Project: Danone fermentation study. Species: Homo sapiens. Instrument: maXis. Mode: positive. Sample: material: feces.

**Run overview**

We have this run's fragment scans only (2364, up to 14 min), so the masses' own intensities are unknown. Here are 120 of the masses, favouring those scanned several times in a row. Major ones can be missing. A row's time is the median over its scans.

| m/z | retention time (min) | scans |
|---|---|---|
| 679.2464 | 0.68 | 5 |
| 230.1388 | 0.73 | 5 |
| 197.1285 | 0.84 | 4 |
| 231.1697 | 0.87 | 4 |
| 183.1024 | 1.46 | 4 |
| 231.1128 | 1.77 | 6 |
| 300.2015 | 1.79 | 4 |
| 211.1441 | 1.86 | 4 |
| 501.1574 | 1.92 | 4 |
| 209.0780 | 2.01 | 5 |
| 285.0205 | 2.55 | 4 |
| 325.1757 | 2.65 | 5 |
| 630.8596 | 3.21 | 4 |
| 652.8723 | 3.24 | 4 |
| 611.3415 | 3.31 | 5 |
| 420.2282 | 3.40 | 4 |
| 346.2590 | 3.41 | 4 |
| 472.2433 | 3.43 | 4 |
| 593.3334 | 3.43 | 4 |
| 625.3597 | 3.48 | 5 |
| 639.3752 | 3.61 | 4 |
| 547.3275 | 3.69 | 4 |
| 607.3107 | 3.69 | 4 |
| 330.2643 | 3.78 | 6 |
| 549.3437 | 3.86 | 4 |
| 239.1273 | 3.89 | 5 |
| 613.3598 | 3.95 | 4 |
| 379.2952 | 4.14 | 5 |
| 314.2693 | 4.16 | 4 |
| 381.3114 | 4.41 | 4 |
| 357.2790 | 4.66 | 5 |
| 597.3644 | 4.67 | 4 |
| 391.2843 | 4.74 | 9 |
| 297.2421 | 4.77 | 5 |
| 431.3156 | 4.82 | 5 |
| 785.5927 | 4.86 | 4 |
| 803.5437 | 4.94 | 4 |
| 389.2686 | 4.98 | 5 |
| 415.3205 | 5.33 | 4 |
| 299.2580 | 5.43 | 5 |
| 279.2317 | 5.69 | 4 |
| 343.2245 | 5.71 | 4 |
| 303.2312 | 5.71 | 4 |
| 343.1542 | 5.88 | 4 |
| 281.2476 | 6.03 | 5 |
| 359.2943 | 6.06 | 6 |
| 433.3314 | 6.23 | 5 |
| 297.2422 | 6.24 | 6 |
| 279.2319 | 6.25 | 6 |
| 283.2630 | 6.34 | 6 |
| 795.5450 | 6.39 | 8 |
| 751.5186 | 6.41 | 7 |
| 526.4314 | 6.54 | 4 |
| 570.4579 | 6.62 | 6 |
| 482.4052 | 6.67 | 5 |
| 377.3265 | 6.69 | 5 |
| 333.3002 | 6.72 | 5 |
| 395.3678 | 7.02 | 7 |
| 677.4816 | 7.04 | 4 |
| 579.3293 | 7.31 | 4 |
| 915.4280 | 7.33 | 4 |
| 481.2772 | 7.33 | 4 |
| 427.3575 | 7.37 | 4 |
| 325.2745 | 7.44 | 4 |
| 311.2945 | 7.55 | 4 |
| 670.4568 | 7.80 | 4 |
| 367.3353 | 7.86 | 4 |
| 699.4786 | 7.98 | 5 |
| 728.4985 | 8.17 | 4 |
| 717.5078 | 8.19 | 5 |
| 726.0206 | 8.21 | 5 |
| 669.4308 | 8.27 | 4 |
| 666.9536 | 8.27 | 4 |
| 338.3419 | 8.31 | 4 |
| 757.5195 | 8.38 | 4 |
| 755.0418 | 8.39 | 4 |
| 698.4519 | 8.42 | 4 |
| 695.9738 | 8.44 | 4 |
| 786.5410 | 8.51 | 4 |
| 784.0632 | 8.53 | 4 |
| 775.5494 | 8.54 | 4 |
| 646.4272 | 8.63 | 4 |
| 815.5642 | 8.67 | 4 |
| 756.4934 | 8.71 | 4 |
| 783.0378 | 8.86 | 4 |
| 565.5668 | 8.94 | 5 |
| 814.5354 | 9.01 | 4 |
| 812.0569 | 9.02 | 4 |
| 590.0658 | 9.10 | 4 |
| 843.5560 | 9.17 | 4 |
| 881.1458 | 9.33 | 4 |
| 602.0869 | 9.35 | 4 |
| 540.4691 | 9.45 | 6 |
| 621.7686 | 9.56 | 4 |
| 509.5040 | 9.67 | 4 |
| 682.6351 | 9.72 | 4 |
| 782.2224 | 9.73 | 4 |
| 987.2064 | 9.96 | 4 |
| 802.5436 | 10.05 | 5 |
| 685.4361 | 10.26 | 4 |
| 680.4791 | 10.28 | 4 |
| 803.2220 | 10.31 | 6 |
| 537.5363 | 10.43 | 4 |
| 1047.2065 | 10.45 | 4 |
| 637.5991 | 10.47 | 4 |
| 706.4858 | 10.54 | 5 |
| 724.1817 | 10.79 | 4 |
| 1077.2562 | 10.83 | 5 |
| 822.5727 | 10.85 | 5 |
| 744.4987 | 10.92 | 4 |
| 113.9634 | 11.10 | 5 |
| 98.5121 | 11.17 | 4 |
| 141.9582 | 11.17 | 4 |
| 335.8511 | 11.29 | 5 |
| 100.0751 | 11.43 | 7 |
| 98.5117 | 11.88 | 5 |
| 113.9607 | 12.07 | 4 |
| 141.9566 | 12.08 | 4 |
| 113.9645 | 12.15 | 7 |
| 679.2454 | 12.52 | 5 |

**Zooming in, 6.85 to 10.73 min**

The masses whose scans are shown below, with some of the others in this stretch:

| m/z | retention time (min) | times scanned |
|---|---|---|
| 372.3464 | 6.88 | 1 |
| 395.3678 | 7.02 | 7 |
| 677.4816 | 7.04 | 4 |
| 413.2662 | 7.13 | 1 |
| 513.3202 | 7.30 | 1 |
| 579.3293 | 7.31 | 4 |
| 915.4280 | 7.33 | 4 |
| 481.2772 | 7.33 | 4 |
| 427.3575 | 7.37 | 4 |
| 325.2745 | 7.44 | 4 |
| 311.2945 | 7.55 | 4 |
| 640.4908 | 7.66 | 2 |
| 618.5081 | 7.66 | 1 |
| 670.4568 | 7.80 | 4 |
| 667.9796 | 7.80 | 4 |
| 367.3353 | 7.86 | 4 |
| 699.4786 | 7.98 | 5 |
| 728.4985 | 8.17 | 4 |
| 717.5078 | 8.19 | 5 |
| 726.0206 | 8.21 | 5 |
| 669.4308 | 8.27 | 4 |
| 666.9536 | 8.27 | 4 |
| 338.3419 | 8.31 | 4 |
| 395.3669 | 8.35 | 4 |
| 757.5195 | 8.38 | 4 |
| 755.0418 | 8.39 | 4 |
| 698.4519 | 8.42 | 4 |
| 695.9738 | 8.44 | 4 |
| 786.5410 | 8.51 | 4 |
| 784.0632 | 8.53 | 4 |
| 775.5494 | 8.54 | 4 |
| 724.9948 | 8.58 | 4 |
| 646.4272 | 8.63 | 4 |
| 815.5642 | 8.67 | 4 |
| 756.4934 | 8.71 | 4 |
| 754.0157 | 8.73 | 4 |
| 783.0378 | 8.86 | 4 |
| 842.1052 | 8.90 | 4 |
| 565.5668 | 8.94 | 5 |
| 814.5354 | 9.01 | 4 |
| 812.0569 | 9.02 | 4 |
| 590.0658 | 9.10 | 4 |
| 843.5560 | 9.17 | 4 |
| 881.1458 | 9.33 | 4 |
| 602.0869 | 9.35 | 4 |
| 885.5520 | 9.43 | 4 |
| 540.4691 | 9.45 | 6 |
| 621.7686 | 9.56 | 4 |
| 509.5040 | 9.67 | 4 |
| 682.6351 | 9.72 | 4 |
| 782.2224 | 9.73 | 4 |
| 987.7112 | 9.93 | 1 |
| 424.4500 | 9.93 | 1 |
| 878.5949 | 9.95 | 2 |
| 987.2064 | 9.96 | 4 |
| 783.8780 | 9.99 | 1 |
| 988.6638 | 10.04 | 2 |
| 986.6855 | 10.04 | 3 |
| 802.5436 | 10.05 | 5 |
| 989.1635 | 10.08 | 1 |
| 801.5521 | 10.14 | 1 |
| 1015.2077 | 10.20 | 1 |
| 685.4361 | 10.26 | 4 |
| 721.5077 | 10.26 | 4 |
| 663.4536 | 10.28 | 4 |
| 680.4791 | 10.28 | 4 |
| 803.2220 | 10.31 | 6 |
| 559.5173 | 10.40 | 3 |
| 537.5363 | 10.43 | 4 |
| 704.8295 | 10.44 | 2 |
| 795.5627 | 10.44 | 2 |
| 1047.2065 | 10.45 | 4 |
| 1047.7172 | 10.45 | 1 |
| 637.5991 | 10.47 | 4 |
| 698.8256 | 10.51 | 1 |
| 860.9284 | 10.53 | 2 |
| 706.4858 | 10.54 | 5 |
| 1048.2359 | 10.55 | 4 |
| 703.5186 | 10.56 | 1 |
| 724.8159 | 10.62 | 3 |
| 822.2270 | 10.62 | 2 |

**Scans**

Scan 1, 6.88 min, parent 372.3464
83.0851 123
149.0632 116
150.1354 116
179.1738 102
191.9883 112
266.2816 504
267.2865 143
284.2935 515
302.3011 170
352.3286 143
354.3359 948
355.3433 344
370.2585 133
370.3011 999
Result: Neutral losses: H2O to 354.3359. Small ions: 83.0851 C6H11+.

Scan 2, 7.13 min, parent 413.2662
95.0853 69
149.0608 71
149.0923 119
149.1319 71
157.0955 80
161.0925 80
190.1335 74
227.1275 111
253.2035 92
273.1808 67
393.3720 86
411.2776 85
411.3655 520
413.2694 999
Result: Small ions: 149.1319 C11H17+, 95.0853 C7H11+.

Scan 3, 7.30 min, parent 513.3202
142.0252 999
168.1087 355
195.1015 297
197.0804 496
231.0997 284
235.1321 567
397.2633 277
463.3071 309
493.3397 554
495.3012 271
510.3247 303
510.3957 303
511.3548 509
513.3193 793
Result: No annotation.

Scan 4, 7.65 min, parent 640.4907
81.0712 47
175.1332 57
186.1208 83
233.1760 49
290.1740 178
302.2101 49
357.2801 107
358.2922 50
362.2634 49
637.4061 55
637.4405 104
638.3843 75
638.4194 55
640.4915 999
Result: Best ion formula, uncertain: C38H67NNaO5+. This ion alone may not settle the call.

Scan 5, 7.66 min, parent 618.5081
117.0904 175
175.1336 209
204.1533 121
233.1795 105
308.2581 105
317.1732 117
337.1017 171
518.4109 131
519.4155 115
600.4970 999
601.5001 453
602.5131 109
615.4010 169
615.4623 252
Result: Best ion formula, uncertain: C38H68NO5+.

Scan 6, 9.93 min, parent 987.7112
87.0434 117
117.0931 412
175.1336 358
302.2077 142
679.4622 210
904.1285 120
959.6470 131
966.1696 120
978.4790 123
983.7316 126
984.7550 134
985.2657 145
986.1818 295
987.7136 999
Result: Small ions: 87.0434 C4H7O2+.

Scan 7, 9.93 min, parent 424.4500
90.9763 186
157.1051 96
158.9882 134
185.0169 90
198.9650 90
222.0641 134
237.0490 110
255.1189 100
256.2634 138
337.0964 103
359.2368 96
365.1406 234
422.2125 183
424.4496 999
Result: Best ion formula, uncertain: C28H58NO+. A better scan would help confirm this.

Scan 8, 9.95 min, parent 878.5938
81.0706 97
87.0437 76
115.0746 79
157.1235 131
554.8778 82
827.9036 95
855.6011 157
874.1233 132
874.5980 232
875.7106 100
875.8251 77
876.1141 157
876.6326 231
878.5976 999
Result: Small ions: 115.0746 C6H11O2+, 87.0437 C4H7O2+.

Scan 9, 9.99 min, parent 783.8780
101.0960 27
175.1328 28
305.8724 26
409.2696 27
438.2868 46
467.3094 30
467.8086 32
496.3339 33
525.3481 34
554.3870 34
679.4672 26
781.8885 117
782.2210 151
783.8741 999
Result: Small ions: 101.0960 C6H13O+.

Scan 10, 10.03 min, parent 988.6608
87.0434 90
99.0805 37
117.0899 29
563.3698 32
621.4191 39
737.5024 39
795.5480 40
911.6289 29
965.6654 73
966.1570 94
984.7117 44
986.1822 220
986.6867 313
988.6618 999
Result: Small ions: 99.0805 C6H11O+, 87.0434 C4H7O2+.

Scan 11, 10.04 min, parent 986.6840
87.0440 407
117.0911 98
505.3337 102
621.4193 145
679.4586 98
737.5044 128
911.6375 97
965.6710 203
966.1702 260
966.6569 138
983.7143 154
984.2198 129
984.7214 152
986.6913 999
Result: Small ions: 117.0911 C6H13O2+, 87.0440 C4H7O2+.

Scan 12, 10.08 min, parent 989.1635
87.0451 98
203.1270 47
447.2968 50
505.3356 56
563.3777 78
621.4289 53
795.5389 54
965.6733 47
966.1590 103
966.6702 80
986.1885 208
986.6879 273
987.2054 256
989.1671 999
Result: Not annotated.

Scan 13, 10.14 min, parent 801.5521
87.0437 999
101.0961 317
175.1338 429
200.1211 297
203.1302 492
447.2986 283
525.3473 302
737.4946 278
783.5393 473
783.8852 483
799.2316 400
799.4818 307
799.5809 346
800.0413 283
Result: Neutral losses: H2O to 783.5393. Small ions: 101.0961 C6H13O+, 87.0437 C4H7O2+.

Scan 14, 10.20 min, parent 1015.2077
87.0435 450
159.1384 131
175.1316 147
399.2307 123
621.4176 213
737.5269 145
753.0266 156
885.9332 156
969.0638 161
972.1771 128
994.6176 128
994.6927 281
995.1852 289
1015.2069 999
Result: Small ions: 87.0435 C4H7O2+.

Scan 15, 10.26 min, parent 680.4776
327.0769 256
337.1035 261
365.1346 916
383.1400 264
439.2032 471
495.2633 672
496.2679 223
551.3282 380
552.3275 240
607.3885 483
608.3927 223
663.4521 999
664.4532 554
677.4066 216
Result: [M+NH4]+ of C42H63O4P, probably Tris(2,4-di-tert-butylphenyl)phosphate, CC(C)(C)c1ccc(OP(=O)(Oc2ccc(C(C)(C)C)cc2C(C)(C)C)Oc2ccc(C(C)(C)C)cc2C(C)(C)C)c(C(C)(C)C)c1.

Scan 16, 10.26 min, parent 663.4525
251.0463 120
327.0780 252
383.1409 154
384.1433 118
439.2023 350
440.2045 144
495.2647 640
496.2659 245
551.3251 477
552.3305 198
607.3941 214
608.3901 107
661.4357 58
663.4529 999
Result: Elutes with scan 15, and the two masses fit one molecule, C42H63O4P, as [M+NH4]+ there and [M+H]+ here. [M+H]+ of C42H63O4P, probably Tris(2,4-di-tert-butylphenyl)phosphate, CC(C)(C)c1ccc(OP(=O)(Oc2ccc(C(C)(C)C)cc2C(C)(C)C)Oc2ccc(C(C)(C)C)cc2C(C)(C)C)c(C(C)(C)C)c1. Confidence 0.81. Likely class: Organic phosphoric acids and derivatives.
Peak formulas, by exact mass: 251.0463 = C12H12O4P+; 327.0780 = C18H16O4P+; 383.1409 = C22H24O4P+; 439.2023 = C26H32O4P+; 495.2647 = C30H40O4P+; 663.4529 = C42H64O4P+ precursor
Chance of each structure for C42H63O4P [M+H]+: Tris(2,4-di-tert-butylphenyl)phosphate, CC(C)(C)c1ccc(OP(=O)(Oc2ccc(C(C)(C)C)cc2C(C)(C)C)Oc2ccc(C(C)(C)C)cc2C(C)(C)C)c(C(C)(C)C)c1, p=0.81; not listed, p=0.19

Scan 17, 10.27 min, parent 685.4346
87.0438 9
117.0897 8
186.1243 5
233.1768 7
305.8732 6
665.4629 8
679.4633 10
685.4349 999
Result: Elutes with scan 15, and the two masses fit one molecule, C42H63O4P, as [M+NH4]+ there and [M+Na]+ here. That would make the ion C42H63NaO4P+.

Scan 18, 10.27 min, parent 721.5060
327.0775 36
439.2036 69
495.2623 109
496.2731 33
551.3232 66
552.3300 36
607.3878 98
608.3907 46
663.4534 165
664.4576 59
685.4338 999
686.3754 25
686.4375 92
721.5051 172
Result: Best ion formula, uncertain: C44H70N2O4P+. This ion alone may not settle the call. Some main peaks are unassigned, so the spectrum may be mixed.

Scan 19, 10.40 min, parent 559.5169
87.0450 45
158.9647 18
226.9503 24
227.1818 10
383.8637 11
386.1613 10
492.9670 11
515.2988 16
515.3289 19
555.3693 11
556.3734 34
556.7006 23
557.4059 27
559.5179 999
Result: Best ion formula, uncertain: C34H68N2NaO2+. This ion alone may not settle the call.

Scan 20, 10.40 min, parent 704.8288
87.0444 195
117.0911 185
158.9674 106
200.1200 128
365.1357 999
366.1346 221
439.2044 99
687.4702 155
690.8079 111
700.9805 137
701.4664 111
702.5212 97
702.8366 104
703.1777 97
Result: Small ions: 117.0911 C6H13O2+.

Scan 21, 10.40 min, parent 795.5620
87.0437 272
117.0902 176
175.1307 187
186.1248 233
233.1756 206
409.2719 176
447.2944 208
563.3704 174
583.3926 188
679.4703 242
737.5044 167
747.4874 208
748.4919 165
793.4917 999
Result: Small ions: 117.0902 C6H13O2+, 87.0437 C4H7O2+.

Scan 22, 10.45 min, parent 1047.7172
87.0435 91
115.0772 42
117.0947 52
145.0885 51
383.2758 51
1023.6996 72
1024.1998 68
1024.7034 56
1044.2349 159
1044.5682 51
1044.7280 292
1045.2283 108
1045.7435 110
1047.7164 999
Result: Small ions: 87.0435 C4H7O2+.

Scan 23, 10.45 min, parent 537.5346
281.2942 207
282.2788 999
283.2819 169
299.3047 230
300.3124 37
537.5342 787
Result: Tentatively N-[2-(hexadecanoylamino)ethyl]hexadecanamide, CCCCCCCCCCCCCCCC(=O)NCCNC(=O)CCCCCCCCCCCCCCC or a related isomer (C34H68N2O2, [M+H]+). Confidence 0.68.
Peak formulas, by exact mass: 281.2942 = C18H37N2+; 282.2788 = C18H36NO+; 299.3047 = C18H39N2O+; 537.5342 = C34H69N2O2+ precursor

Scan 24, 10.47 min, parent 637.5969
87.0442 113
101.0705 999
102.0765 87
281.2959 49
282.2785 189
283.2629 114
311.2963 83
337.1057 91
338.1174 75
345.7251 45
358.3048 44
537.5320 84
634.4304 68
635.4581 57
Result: Likely inorganic or metal-containing ion. A better scan would help confirm this. Confidence 0.72.

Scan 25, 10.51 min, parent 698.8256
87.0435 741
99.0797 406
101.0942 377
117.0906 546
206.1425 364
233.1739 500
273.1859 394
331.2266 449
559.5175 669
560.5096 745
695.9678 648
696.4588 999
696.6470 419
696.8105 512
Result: Small ions: 117.0906 C6H13O2+, 99.0797 C6H11O+, 87.0435 C4H7O2+.

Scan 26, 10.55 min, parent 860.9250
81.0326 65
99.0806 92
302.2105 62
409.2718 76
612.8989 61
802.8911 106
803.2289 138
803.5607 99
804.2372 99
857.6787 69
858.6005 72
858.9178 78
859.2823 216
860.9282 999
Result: Small ions: 99.0806 C6H11O+.

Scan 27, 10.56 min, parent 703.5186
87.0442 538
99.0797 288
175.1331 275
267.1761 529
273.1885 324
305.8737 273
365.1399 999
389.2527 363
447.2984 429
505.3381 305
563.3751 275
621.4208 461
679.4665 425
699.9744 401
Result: Small ions: 87.0442 C4H7O2+.

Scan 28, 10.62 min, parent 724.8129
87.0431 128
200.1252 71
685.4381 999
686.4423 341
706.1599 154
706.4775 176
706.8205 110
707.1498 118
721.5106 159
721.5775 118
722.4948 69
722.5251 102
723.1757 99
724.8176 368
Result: No annotation.

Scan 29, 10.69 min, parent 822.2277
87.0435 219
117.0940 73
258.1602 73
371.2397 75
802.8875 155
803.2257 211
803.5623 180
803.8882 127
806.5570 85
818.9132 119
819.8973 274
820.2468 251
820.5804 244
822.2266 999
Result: Small ions: 87.0435 C4H7O2+.

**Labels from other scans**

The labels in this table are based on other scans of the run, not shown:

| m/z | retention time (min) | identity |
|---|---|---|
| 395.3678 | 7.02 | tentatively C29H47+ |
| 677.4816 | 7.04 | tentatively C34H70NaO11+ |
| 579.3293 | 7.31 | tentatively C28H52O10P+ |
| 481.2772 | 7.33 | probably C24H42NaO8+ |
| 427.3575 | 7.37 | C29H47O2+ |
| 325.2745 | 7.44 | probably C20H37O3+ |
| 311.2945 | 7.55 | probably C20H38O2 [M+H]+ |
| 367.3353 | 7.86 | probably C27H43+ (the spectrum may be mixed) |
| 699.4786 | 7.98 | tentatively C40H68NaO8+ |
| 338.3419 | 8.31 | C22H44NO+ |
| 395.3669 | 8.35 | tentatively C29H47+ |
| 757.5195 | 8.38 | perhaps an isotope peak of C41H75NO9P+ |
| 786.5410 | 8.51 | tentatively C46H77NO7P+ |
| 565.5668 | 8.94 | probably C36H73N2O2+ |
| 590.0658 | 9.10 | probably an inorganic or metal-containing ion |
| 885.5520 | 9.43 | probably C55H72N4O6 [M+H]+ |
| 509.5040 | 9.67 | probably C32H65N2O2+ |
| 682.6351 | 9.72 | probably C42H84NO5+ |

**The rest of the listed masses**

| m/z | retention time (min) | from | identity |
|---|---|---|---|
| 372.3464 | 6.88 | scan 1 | unknown |
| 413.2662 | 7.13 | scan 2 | unknown |
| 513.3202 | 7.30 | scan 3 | unknown |
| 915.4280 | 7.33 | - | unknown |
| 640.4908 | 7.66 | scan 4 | tentatively C38H67NNaO5+ |
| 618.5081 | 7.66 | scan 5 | tentatively C38H68NO5+ |
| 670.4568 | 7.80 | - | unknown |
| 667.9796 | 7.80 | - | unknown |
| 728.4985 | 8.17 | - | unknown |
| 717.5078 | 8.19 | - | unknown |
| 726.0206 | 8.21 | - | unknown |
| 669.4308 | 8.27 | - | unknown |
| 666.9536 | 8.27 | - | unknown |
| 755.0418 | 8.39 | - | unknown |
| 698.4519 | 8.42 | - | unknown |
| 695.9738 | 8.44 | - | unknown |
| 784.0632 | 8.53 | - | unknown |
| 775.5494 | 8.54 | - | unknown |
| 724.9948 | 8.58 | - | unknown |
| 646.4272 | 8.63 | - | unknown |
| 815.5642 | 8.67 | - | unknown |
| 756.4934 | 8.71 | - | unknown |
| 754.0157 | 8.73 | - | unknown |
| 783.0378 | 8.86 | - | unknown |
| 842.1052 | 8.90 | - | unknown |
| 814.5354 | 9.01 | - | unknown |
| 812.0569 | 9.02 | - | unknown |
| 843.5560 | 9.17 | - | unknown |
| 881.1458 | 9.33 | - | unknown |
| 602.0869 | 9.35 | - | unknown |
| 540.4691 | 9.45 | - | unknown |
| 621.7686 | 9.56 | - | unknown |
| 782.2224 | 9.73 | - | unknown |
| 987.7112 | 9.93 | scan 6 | unknown |
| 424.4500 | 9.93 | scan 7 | tentatively C28H58NO+ |
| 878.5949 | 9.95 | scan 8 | unknown |
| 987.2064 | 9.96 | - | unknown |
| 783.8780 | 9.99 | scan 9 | unknown |
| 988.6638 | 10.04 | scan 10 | unknown |
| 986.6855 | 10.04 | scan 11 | unknown |
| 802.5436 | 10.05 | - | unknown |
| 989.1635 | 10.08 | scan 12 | unknown |
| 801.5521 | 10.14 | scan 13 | unknown |
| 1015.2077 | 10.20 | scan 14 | unknown |
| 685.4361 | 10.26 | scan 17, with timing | probably [M+Na]+ of the molecule that gives 663.4536 (likely Tris(2,4-di-tert-butylphenyl)phosphate), usually a lab contaminant |
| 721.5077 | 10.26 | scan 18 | tentatively C44H70N2O4P+ (the spectrum may be mixed) |
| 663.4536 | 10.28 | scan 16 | likely Tris(2,4-di-tert-butylphenyl)phosphate, C42H63O4P [M+H]+, usually a lab contaminant |
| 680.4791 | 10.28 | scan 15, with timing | probably [M+NH4]+ of the molecule that gives 663.4536 (likely Tris(2,4-di-tert-butylphenyl)phosphate), usually a lab contaminant |
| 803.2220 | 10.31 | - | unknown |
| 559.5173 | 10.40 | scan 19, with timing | probably [M+Na]+ of the molecule that gives 537.5363 (tentatively N-[2-(hexadecanoylamino)ethyl]hexadecanamide or an isomer), usually a lab contaminant |
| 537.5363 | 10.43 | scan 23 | tentatively N-[2-(hexadecanoylamino)ethyl]hexadecanamide or an isomer, C34H68N2O2 [M+H]+, usually a lab contaminant |
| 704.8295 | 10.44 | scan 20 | unknown |
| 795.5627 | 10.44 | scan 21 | unknown |
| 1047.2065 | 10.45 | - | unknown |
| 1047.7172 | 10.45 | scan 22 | unknown |
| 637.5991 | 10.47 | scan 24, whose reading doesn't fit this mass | unknown |
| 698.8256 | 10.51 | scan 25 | unknown |
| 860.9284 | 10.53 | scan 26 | unknown |
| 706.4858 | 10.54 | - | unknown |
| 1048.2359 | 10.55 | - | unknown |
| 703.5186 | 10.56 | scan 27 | unknown |
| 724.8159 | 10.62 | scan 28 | unknown |
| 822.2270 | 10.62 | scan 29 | unknown |

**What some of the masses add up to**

- At 10.28 min, 3 masses probably come from one molecule, likely Tris(2,4-di-tert-butylphenyl)phosphate (C42H63O4P), usually a lab contaminant: 663.4536 [M+H]+, 685.4361 [M+Na]+ and 680.4791 [M+NH4]+.
- At 10.43 min, 2 masses probably come from one molecule, tentatively N-[2-(hexadecanoylamino)ethyl]hexadecanamide or an isomer (C34H68N2O2), usually a lab contaminant: 537.5363 [M+H]+ and 559.5173 [M+Na]+.